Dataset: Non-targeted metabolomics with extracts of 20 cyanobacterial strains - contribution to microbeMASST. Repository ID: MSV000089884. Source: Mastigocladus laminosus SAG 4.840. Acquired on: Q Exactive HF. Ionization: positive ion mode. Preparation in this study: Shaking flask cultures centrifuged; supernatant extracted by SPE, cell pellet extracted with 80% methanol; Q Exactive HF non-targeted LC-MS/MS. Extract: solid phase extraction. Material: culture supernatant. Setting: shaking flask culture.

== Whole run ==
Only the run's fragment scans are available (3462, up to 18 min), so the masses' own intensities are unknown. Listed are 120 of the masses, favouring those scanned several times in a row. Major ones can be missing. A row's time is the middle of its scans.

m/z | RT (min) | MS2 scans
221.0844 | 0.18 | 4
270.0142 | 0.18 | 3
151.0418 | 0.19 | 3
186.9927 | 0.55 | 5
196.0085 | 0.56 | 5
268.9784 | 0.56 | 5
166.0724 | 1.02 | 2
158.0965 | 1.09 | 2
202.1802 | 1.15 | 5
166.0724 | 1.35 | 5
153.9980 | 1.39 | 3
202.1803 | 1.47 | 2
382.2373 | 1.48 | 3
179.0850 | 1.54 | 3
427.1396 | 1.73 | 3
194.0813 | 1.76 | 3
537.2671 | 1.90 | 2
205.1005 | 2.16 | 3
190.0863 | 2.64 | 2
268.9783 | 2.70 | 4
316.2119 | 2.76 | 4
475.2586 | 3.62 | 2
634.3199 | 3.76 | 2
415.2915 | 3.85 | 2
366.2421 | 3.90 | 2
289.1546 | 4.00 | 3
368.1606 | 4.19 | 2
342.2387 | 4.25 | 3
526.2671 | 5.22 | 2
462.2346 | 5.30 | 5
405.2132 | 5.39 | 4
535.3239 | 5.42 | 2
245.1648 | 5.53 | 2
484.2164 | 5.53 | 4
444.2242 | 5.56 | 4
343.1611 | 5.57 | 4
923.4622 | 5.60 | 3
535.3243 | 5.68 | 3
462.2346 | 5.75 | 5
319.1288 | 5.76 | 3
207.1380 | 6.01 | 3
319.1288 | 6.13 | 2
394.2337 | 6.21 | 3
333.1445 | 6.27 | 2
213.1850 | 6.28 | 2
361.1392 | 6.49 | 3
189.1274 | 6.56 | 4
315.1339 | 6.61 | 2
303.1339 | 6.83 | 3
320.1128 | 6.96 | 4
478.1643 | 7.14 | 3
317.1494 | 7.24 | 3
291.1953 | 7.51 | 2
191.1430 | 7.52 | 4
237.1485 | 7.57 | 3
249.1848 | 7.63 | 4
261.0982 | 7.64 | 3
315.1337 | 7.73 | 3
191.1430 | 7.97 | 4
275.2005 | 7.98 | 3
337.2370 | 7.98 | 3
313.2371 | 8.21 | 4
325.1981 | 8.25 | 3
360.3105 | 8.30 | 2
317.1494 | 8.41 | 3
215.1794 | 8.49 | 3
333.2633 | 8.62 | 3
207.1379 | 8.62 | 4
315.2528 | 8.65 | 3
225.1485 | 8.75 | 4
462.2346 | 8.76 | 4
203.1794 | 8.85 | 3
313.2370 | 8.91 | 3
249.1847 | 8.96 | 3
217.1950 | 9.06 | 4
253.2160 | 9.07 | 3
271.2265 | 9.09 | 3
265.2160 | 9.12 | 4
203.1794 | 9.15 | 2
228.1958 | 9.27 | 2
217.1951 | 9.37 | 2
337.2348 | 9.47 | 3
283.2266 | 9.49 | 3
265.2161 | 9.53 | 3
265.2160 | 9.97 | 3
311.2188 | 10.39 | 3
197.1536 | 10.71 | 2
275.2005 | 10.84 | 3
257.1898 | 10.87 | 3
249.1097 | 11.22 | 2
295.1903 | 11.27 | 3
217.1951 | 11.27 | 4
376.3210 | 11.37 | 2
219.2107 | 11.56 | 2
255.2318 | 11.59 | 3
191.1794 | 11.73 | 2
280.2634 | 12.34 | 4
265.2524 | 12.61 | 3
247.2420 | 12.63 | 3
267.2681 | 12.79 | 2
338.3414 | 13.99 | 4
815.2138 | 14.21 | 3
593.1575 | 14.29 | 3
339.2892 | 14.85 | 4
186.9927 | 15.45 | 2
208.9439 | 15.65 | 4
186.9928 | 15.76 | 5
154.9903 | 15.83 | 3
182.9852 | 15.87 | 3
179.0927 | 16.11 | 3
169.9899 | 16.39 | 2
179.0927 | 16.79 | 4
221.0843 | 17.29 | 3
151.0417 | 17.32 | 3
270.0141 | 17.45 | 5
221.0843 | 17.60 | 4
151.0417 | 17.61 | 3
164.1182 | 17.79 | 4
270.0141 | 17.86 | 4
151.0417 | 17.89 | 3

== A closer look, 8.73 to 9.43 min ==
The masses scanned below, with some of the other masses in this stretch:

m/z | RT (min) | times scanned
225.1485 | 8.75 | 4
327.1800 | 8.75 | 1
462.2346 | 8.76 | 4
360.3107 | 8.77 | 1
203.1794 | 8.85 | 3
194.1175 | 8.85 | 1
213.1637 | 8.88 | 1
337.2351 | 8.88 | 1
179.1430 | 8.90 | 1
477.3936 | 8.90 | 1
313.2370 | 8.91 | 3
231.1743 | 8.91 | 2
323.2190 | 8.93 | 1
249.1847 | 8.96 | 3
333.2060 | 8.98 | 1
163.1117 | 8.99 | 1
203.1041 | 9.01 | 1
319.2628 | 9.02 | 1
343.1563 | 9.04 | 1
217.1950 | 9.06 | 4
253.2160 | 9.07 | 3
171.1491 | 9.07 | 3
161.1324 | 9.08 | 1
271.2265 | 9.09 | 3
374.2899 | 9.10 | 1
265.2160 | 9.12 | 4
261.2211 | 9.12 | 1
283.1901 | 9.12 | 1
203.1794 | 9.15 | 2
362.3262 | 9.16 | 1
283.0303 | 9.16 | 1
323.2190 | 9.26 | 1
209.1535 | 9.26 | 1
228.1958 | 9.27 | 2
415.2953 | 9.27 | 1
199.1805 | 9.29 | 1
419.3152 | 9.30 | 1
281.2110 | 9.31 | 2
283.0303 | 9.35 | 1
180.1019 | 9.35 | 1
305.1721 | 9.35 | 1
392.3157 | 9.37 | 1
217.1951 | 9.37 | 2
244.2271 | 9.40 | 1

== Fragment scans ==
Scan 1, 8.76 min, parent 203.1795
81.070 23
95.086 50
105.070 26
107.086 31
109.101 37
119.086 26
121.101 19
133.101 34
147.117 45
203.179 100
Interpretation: Composition C15H23+; not identified further. (p = 1.00).
Peak formulas, by exact mass:
  m/z 203.179 C15H23+ precursor
  m/z 147.117 C11H15+ loss of C4H8
  m/z 133.101 C10H13+ loss of C5H10
  m/z 121.101 C9H13+ loss of C6H10
  m/z 119.086 C9H11+ loss of C6H12
  m/z 109.101 C8H13+ loss of C7H10
  m/z 107.086 C8H11+ loss of C7H12
  m/z 105.070 C8H9+ loss of C7H14
  m/z 95.086 C7H11+
  m/z 81.070 C6H9+

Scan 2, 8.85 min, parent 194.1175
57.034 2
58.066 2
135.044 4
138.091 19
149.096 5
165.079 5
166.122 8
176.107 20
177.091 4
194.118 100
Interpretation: C11H16NO2+; most likely C11H15NO2 as [M+H]+. No structure assigned. (p = 0.91).
Peak formulas, by exact mass:
  m/z 194.118 C11H16NO2+ precursor
  m/z 177.091 C11H13O2+ loss of NH3
  m/z 176.107 C11H14NO+ loss of H2O
  m/z 166.122 C10H16NO+ loss of CO
  m/z 165.079 C9H11NO2+•
  m/z 149.096 C10H13O+ loss of CH3NO
  m/z 138.091 C8H12NO+ loss of C3H4O
  m/z 135.044 C8H7O2+ loss of C3H9N
  m/z 58.066 C3H8N+
  m/z 57.034 C3H5O+

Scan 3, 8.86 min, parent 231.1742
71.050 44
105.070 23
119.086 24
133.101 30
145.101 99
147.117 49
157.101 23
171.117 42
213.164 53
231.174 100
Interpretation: Composition C16H23O+; not identified further. (p = 1.00).
Peak formulas, by exact mass:
  m/z 231.174 C16H23O+ precursor
  m/z 213.164 C16H21+ loss of H2O
  m/z 171.117 C13H15+ loss of C3H8O
  m/z 157.101 C12H13+ loss of C4H10O
  m/z 147.117 C11H15+ loss of C5H8O
  m/z 145.101 C11H13+ loss of C5H10O
  m/z 133.101 C10H13+ loss of C6H10O
  m/z 119.086 C9H11+
  m/z 105.070 C8H9+
  m/z 71.050 C4H7O+

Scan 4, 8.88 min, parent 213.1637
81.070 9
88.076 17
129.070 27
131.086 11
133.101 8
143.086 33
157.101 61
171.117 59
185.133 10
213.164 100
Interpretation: Composition C16H21+; not identified further. (p = 1.00).
Peak formulas, by exact mass:
  m/z 213.164 C16H21+ precursor
  m/z 185.133 C14H17+ loss of C2H4
  m/z 171.117 C13H15+ loss of C3H6
  m/z 157.101 C12H13+ loss of C4H8
  m/z 143.086 C11H11+ loss of C5H10
  m/z 133.101 C10H13+ loss of C6H8
  m/z 131.086 C10H11+ loss of C6H10
  m/z 129.070 C10H9+ loss of C6H12
  m/z 81.070 C6H9+

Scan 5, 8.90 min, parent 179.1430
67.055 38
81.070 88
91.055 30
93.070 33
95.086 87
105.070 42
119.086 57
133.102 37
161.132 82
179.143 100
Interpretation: Composition C12H19O+; not identified further. (p = 1.00).
Peak formulas, by exact mass:
  m/z 179.143 C12H19O+ precursor
  m/z 161.132 C12H17+ loss of H2O
  m/z 133.102 C10H13+ loss of C2H6O
  m/z 119.086 C9H11+ loss of C3H8O
  m/z 105.070 C8H9+ loss of C4H10O
  m/z 95.086 C7H11+ loss of C5H8O
  m/z 93.070 C7H9+ loss of C5H10O
  m/z 91.055 C7H7+ loss of C5H12O
  m/z 81.070 C6H9+ loss of C6H10O
  m/z 67.055 C5H7+

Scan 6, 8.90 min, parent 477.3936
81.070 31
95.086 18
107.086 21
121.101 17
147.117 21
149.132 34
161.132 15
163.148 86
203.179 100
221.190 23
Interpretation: Composition C30H53O4+; not identified further. (p = 0.99).
Peak formulas, by exact mass:
  m/z 221.190 C15H25O+
  m/z 203.179 C15H23+
  m/z 163.148 C12H19+
  m/z 161.132 C12H17+
  m/z 149.132 C11H17+
  m/z 147.117 C11H15+
  m/z 121.101 C9H13+
  m/z 107.086 C8H11+
  m/z 95.086 C7H11+
  m/z 81.070 C6H9+

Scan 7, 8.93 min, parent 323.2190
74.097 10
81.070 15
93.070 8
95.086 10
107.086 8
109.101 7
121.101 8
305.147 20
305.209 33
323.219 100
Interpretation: Tentative composition C17H32NaO4+. The call may need more than this one scan. (p = 0.64).
Peak formulas, by exact mass:
  m/z 323.219 C17H32NaO4+ precursor
  m/z 305.209 C17H30NaO3+ loss of H2O
  m/z 121.101 C9H13+
  m/z 109.101 C8H13+
  m/z 107.086 C8H11+
  m/z 95.086 C7H11+
  m/z 93.070 C7H9+
  m/z 81.070 C6H9+

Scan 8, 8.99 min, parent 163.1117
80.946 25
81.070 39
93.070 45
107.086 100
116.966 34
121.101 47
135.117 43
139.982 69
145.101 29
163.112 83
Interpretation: Composition C11H15O+; not identified further. (p = 1.00).
Peak formulas, by exact mass:
  m/z 163.112 C11H15O+ precursor
  m/z 145.101 C11H13+ loss of H2O
  m/z 135.117 C10H15+ loss of CO
  m/z 121.101 C9H13+ loss of C2H2O
  m/z 107.086 C8H11+ loss of C3H4O
  m/z 93.070 C7H9+ loss of C4H6O
  m/z 81.070 C6H9+ loss of C5H6O

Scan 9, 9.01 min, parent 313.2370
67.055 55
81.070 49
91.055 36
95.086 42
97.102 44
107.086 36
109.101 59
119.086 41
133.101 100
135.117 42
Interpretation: Level 3: related to FA 18:2;O, with +O (+15.9949 Da). (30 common, 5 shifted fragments) Formula C18H32O4, [M+H]+. Suggests an extra oxygen (hydroxylated or oxidized form). The link is tentative.
Peak formulas, by exact mass:
  m/z 135.117 C10H15+
  m/z 133.101 C10H13+
  m/z 119.086 C9H11+
  m/z 109.101 C8H13+
  m/z 107.086 C8H11+
  m/z 97.102 C7H13+
  m/z 95.086 C7H11+
  m/z 91.055 C7H7+
  m/z 81.070 C6H9+
  m/z 67.055 C5H7+

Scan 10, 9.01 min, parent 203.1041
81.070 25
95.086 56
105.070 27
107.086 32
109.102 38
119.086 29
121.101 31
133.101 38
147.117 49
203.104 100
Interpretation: Composition C11H16NaO2+; not identified further. (p = 0.91).
Peak formulas, by exact mass:
  m/z 203.104 C11H16NaO2+ precursor
  m/z 133.101 C10H13+ loss of CH3NaO2
  m/z 121.101 C9H13+ loss of C2H3NaO2
  m/z 119.086 C9H11+ loss of C2H5NaO2
  m/z 109.102 C8H13+ loss of C3H3NaO2
  m/z 107.086 C8H11+ loss of C3H5NaO2
  m/z 105.070 C8H9+ loss of C3H7NaO2
  m/z 95.086 C7H11+
  m/z 81.070 C6H9+

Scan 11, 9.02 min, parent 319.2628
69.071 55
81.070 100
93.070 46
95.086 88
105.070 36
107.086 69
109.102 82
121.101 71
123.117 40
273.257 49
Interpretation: Composition C21H35O2+; not identified further. (p = 1.00).
Peak formulas, by exact mass:
  m/z 273.257 C20H33+ loss of CH2O2
  m/z 123.117 C9H15+
  m/z 121.101 C9H13+
  m/z 109.102 C8H13+
  m/z 107.086 C8H11+
  m/z 105.070 C8H9+
  m/z 95.086 C7H11+
  m/z 93.070 C7H9+
  m/z 81.070 C6H9+
  m/z 69.071 C5H9+

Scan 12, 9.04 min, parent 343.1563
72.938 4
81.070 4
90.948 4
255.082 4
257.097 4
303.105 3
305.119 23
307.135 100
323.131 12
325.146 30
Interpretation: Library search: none. No formula scored well. Mass differences fit H2O to 325.146, 2 H2O to 307.135.

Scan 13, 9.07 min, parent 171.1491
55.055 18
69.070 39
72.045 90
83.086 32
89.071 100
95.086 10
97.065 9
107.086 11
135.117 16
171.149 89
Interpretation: Tentatively 3-Cyclohexyl-1,1-dimethylurea, CN(C)C(=O)NC1CCCCC1 or a related isomer (C9H18N2O, [M+H]+). (p = 0.55).
Peak formulas, by exact mass:
  m/z 171.149 C9H19N2O+ precursor
  m/z 107.086 C8H11+
  m/z 97.065 C6H9O+ loss of C3H10N2
  m/z 95.086 C7H11+ loss of C2H8N2O
  m/z 89.071 C3H9N2O+ loss of C6H10
  m/z 83.086 C6H11+ loss of C3H8N2O
  m/z 72.045 C3H6NO+ loss of C6H13N
  m/z 69.070 C5H9+
  m/z 55.055 C4H7+
Possible structures for C9H18N2O [M+H]+ (probability):
  3-Cyclohexyl-1,1-dimethylurea, CN(C)C(=O)NC1CCCCC1: 30%
  not listed: 70%

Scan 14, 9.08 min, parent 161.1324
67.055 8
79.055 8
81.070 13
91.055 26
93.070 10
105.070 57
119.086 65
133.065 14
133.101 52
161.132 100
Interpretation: Composition C12H17+; not identified further. (p = 0.99).
Peak formulas, by exact mass:
  m/z 161.132 C12H17+ precursor
  m/z 133.101 C10H13+ loss of C2H4
  m/z 119.086 C9H11+ loss of C3H6
  m/z 105.070 C8H9+ loss of C4H8
  m/z 93.070 C7H9+ loss of C5H8
  m/z 91.055 C7H7+ loss of C5H10
  m/z 81.070 C6H9+ loss of C6H8
  m/z 79.055 C6H7+ loss of C6H10
  m/z 67.055 C5H7+ loss of C7H10

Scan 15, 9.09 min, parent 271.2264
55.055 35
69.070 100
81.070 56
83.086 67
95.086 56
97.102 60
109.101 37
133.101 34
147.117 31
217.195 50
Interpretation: Level 3: related to the [M+H]+ ion of 16-hydroxypalmitic acid, O=C(O)CCCCCCCCCCCCCCCO, with -H2 (-2.0157 Da). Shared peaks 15, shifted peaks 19. Formula C16H30O3, [M+H]+. Probably two fewer hydrogens (one more ring or double bond); the site is not known. The link is tentative.
Peak formulas, by exact mass:
  m/z 217.195 C16H25+ loss of 3 H2O
  m/z 147.117 C11H15+
  m/z 133.101 C10H13+
  m/z 109.101 C8H13+
  m/z 97.102 C7H13+
  m/z 95.086 C7H11+
  m/z 83.086 C6H11+
  m/z 81.070 C6H9+
  m/z 69.070 C5H9+
  m/z 55.055 C4H7+

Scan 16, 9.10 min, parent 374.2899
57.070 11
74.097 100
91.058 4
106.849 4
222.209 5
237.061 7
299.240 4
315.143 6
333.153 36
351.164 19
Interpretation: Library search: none. No formula scored well. Small ions: 74.097 C4H12N+, 57.070 C4H9+.

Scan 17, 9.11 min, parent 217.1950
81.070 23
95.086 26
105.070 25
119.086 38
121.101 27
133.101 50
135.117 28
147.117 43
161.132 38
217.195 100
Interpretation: Composition C16H25+; not identified further. (p = 1.00).
Peak formulas, by exact mass:
  m/z 217.195 C16H25+ precursor
  m/z 161.132 C12H17+ loss of C4H8
  m/z 147.117 C11H15+ loss of C5H10
  m/z 135.117 C10H15+ loss of C6H10
  m/z 133.101 C10H13+ loss of C6H12
  m/z 121.101 C9H13+ loss of C7H12
  m/z 119.086 C9H11+ loss of C7H14
  m/z 105.070 C8H9+
  m/z 95.086 C7H11+
  m/z 81.070 C6H9+

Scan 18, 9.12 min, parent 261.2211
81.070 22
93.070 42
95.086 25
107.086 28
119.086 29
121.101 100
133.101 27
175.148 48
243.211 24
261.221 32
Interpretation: Composition C18H29O+; not identified further. (p = 1.00). Likely class: Fatty Acyls.
Peak formulas, by exact mass:
  m/z 261.221 C18H29O+ precursor
  m/z 243.211 C18H27+ loss of H2O
  m/z 175.148 C13H19+ loss of C5H10O
  m/z 133.101 C10H13+
  m/z 121.101 C9H13+
  m/z 119.086 C9H11+
  m/z 107.086 C8H11+
  m/z 95.086 C7H11+
  m/z 93.070 C7H9+
  m/z 81.070 C6H9+

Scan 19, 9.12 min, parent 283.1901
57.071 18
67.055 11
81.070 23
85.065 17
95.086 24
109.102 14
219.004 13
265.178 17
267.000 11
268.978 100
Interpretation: Composition C16H27O4+; not identified further.

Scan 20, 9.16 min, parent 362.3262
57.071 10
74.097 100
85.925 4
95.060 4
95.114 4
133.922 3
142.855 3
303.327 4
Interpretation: Composition C20H44NO4+; not identified further. (p = 0.98).
Peak formulas, by exact mass:
  m/z 74.097 C4H12N+
  m/z 57.071 C4H9+

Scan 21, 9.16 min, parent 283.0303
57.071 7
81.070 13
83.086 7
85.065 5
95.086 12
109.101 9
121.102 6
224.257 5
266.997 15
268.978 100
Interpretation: Reads as inorganic or metal-containing ion. A better scan would help confirm this. (p = 0.78)

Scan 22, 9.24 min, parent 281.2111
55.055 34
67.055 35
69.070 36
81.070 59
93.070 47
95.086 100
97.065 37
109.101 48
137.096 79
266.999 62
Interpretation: C17H29O3+; most likely C17H28O3 as [M+H]+. No structure assigned. (p = 0.86).
Peak formulas, by exact mass:
  m/z 137.096 C9H13O+
  m/z 109.101 C8H13+
  m/z 97.065 C6H9O+
  m/z 95.086 C7H11+
  m/z 93.070 C7H9+
  m/z 81.070 C6H9+
  m/z 69.070 C5H9+
  m/z 67.055 C5H7+
  m/z 55.055 C4H7+

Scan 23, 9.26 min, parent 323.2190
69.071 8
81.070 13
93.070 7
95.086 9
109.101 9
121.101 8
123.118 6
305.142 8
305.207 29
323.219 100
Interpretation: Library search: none. No formula scored well. Small ions: 123.118 C9H15+, 121.101 C9H13+, 109.101 C8H13+, 95.086 C7H11+, 93.070 C7H9+, 81.070 C6H9+, 69.071 C5H9+.

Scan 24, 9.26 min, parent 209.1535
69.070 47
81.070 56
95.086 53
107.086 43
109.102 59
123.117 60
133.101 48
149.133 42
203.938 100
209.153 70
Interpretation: Composition C13H21O2+; not identified further. (p = 1.00).
Peak formulas, by exact mass:
  m/z 209.153 C13H21O2+ precursor
  m/z 149.133 C11H17+ loss of C2H4O2
  m/z 133.101 C10H13+ loss of C3H8O2
  m/z 123.117 C9H15+ loss of C4H6O2
  m/z 109.102 C8H13+
  m/z 107.086 C8H11+
  m/z 95.086 C7H11+
  m/z 81.070 C6H9+
  m/z 69.070 C5H9+

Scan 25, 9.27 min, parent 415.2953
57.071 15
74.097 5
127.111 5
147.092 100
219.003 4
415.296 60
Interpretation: Tentative composition C25H39N2O3+. (p = 0.51).
Peak formulas, by exact mass:
  m/z 415.296 C25H39N2O3+ precursor
  m/z 147.092 C9H11N2+
  m/z 127.111 C8H15O+
  m/z 74.097 C4H12N+
  m/z 57.071 C4H9+

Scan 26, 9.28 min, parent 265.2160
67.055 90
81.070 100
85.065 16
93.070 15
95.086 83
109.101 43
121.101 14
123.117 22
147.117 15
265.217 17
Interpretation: Composition C17H29O2+; not identified further. (p = 1.00). Likely class: Fatty Acyls.
Peak formulas, by exact mass:
  m/z 265.217 C17H29O2+ precursor
  m/z 147.117 C11H15+
  m/z 123.117 C9H15+
  m/z 121.101 C9H13+
  m/z 109.101 C8H13+
  m/z 95.086 C7H11+
  m/z 93.070 C7H9+
  m/z 85.065 C5H9O+
  m/z 81.070 C6H9+
  m/z 67.055 C5H7+

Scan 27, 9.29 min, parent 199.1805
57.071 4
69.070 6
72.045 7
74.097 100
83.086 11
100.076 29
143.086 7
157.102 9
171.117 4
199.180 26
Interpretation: Tentatively 3-cyclohexyl-1,1-diethylurea, CCN(CC)C(=O)NC1CCCCC1 or a related isomer (C11H22N2O, [M+H]+). (p = 0.50). Likely class: Organic carbonic acids and derivatives.
Peak formulas, by exact mass:
  m/z 199.180 C11H23N2O+ precursor
  m/z 100.076 C5H10NO+ loss of C6H13N
  m/z 83.086 C6H11+
  m/z 74.097 C4H12N+
  m/z 72.045 C3H6NO+
  m/z 69.070 C5H9+
Possible structures for C11H22N2O [M+H]+ (probability):
  3-cyclohexyl-1,1-diethylurea, CCN(CC)C(=O)NC1CCCCC1: 27%
  not listed: 73%

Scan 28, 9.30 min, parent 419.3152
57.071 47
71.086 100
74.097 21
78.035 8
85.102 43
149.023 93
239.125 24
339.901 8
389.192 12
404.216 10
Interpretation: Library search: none. No formula scored well. Small ions: 149.023 C8H5O3+, 85.102 C6H13+, 74.097 C4H12N+, 71.086 C5H11+.

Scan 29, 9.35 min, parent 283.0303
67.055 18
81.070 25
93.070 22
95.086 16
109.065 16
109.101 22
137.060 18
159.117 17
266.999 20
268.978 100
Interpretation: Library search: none. No formula scored well. Small ions: 81.070 C6H9+, 67.055 C5H7+.

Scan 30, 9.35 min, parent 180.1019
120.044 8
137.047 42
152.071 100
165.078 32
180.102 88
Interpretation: [M+H]+ of C10H13NO2; best candidate, uncertain: ethyl 4-(methylamino)benzoate, CCOC(=O)c1ccc(NC)cc1. (p = 0.54). Likely class: Benzene and substituted derivatives.
Peak formulas, by exact mass:
  m/z 180.102 C10H14NO2+ precursor
  m/z 165.078 C9H11NO2+•
  m/z 152.071 C8H10NO2+ loss of C2H4
  m/z 137.047 C7H7NO2+•
  m/z 120.044 C7H6NO+ loss of C3H8O
Possible structures for C10H13NO2 [M+H]+ (probability):
  ethyl 4-(methylamino)benzoate, CCOC(=O)c1ccc(NC)cc1: 54%
  not listed: 46%

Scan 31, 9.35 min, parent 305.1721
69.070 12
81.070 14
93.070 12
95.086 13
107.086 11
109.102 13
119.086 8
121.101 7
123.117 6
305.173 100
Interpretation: Composition C16H26NaO4+; not identified further. This ion alone may not settle the call. (p = 0.95).
Peak formulas, by exact mass:
  m/z 305.173 C16H26NaO4+ precursor
  m/z 123.117 C9H15+
  m/z 121.101 C9H13+
  m/z 119.086 C9H11+
  m/z 109.102 C8H13+
  m/z 107.086 C8H11+
  m/z 95.086 C7H11+
  m/z 93.070 C7H9+
  m/z 81.070 C6H9+
  m/z 69.070 C5H9+

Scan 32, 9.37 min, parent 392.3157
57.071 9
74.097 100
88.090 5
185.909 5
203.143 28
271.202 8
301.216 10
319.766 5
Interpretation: Tentative composition C24H42NO3+. (p = 0.64).
Peak formulas, by exact mass:
  m/z 203.143 C14H19O+
  m/z 74.097 C4H12N+
  m/z 57.071 C4H9+

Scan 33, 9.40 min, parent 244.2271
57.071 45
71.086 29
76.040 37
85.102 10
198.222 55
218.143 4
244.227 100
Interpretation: [M+H]+ of C14H29NO2; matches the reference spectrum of CCCCCCCCCCCCNCC(=O)O. Chain isomers are possible.
Peak formulas, by exact mass:
  m/z 244.227 C14H30NO2+ precursor
  m/z 198.222 C13H28N+ loss of CH2O2
  m/z 85.102 C6H13+
  m/z 76.040 C2H6NO2+
  m/z 71.086 C5H11+
  m/z 57.071 C4H9+

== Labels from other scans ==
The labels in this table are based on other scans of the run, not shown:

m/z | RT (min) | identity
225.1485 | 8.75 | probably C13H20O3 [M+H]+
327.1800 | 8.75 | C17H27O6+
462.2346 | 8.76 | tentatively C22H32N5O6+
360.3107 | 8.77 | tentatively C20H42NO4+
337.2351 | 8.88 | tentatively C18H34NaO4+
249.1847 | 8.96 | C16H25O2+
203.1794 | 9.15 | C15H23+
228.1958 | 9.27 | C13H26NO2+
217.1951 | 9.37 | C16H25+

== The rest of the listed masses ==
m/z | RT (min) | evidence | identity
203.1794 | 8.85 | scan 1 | C15H23+
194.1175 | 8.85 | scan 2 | probably C11H15NO2 [M+H]+
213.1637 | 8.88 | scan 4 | C16H21+
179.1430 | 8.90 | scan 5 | C12H19O+
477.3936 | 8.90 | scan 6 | C30H53O4+
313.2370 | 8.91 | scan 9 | probably C18H32O4 [M+H]+
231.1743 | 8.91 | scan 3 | C16H23O+
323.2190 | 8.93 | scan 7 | tentatively C17H32NaO4+
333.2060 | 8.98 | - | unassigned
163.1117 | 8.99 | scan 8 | C11H15O+
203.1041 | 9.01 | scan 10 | C11H16NaO2+
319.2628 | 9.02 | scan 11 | C21H35O2+
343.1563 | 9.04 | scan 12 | unassigned
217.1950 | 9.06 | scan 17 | C16H25+
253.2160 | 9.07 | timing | probably [M+H-H2O]+ of the molecule that gives 271.2265 (C16H30O3)
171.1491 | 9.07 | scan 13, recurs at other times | tentatively 3-Cyclohexyl-1,1-dimethylurea or an isomer, C9H18N2O [M+H]+ (perhaps background, or a peak's tail)
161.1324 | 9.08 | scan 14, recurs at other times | C12H17+ (perhaps background, or a peak's tail)
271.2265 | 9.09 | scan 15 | probably C16H30O3 [M+H]+
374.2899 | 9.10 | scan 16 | unassigned
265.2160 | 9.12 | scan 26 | C17H29O2+
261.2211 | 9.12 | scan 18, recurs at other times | C18H29O+ (perhaps background, or a peak's tail)
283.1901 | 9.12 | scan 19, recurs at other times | probably C16H27O4+ (perhaps background, or a peak's tail)
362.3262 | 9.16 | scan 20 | C20H44NO4+
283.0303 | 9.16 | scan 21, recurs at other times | probably an inorganic or metal-containing ion (perhaps background, or a peak's tail)
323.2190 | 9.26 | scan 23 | unassigned
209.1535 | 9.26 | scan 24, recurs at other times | C13H21O2+ (perhaps background, or a peak's tail)
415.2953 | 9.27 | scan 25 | tentatively C25H39N2O3+
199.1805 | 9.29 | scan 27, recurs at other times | tentatively 3-cyclohexyl-1,1-diethylurea or an isomer, C11H22N2O [M+H]+ (perhaps background, or a peak's tail)
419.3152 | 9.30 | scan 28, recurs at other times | unassigned (perhaps background, or a peak's tail)
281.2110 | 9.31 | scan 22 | probably C17H28O3 [M+H]+
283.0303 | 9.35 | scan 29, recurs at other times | unassigned (perhaps background, or a peak's tail)
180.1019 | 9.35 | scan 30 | tentatively ethyl 4-(methylamino)benzoate, C10H13NO2 [M+H]+
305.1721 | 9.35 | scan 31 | probably C16H26NaO4+
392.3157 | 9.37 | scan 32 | tentatively C24H42NO3+
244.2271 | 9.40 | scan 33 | putatively CCCCCCCCCCCCNCC(=O)O or an isomer, C14H29NO2 [M+H]+, usually a lab contaminant

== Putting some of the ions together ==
- At 9.09 min, 2 masses probably come from one molecule, C16H30O3: 271.2265 [M+H]+ and 253.2160 [M+H-H2O]+.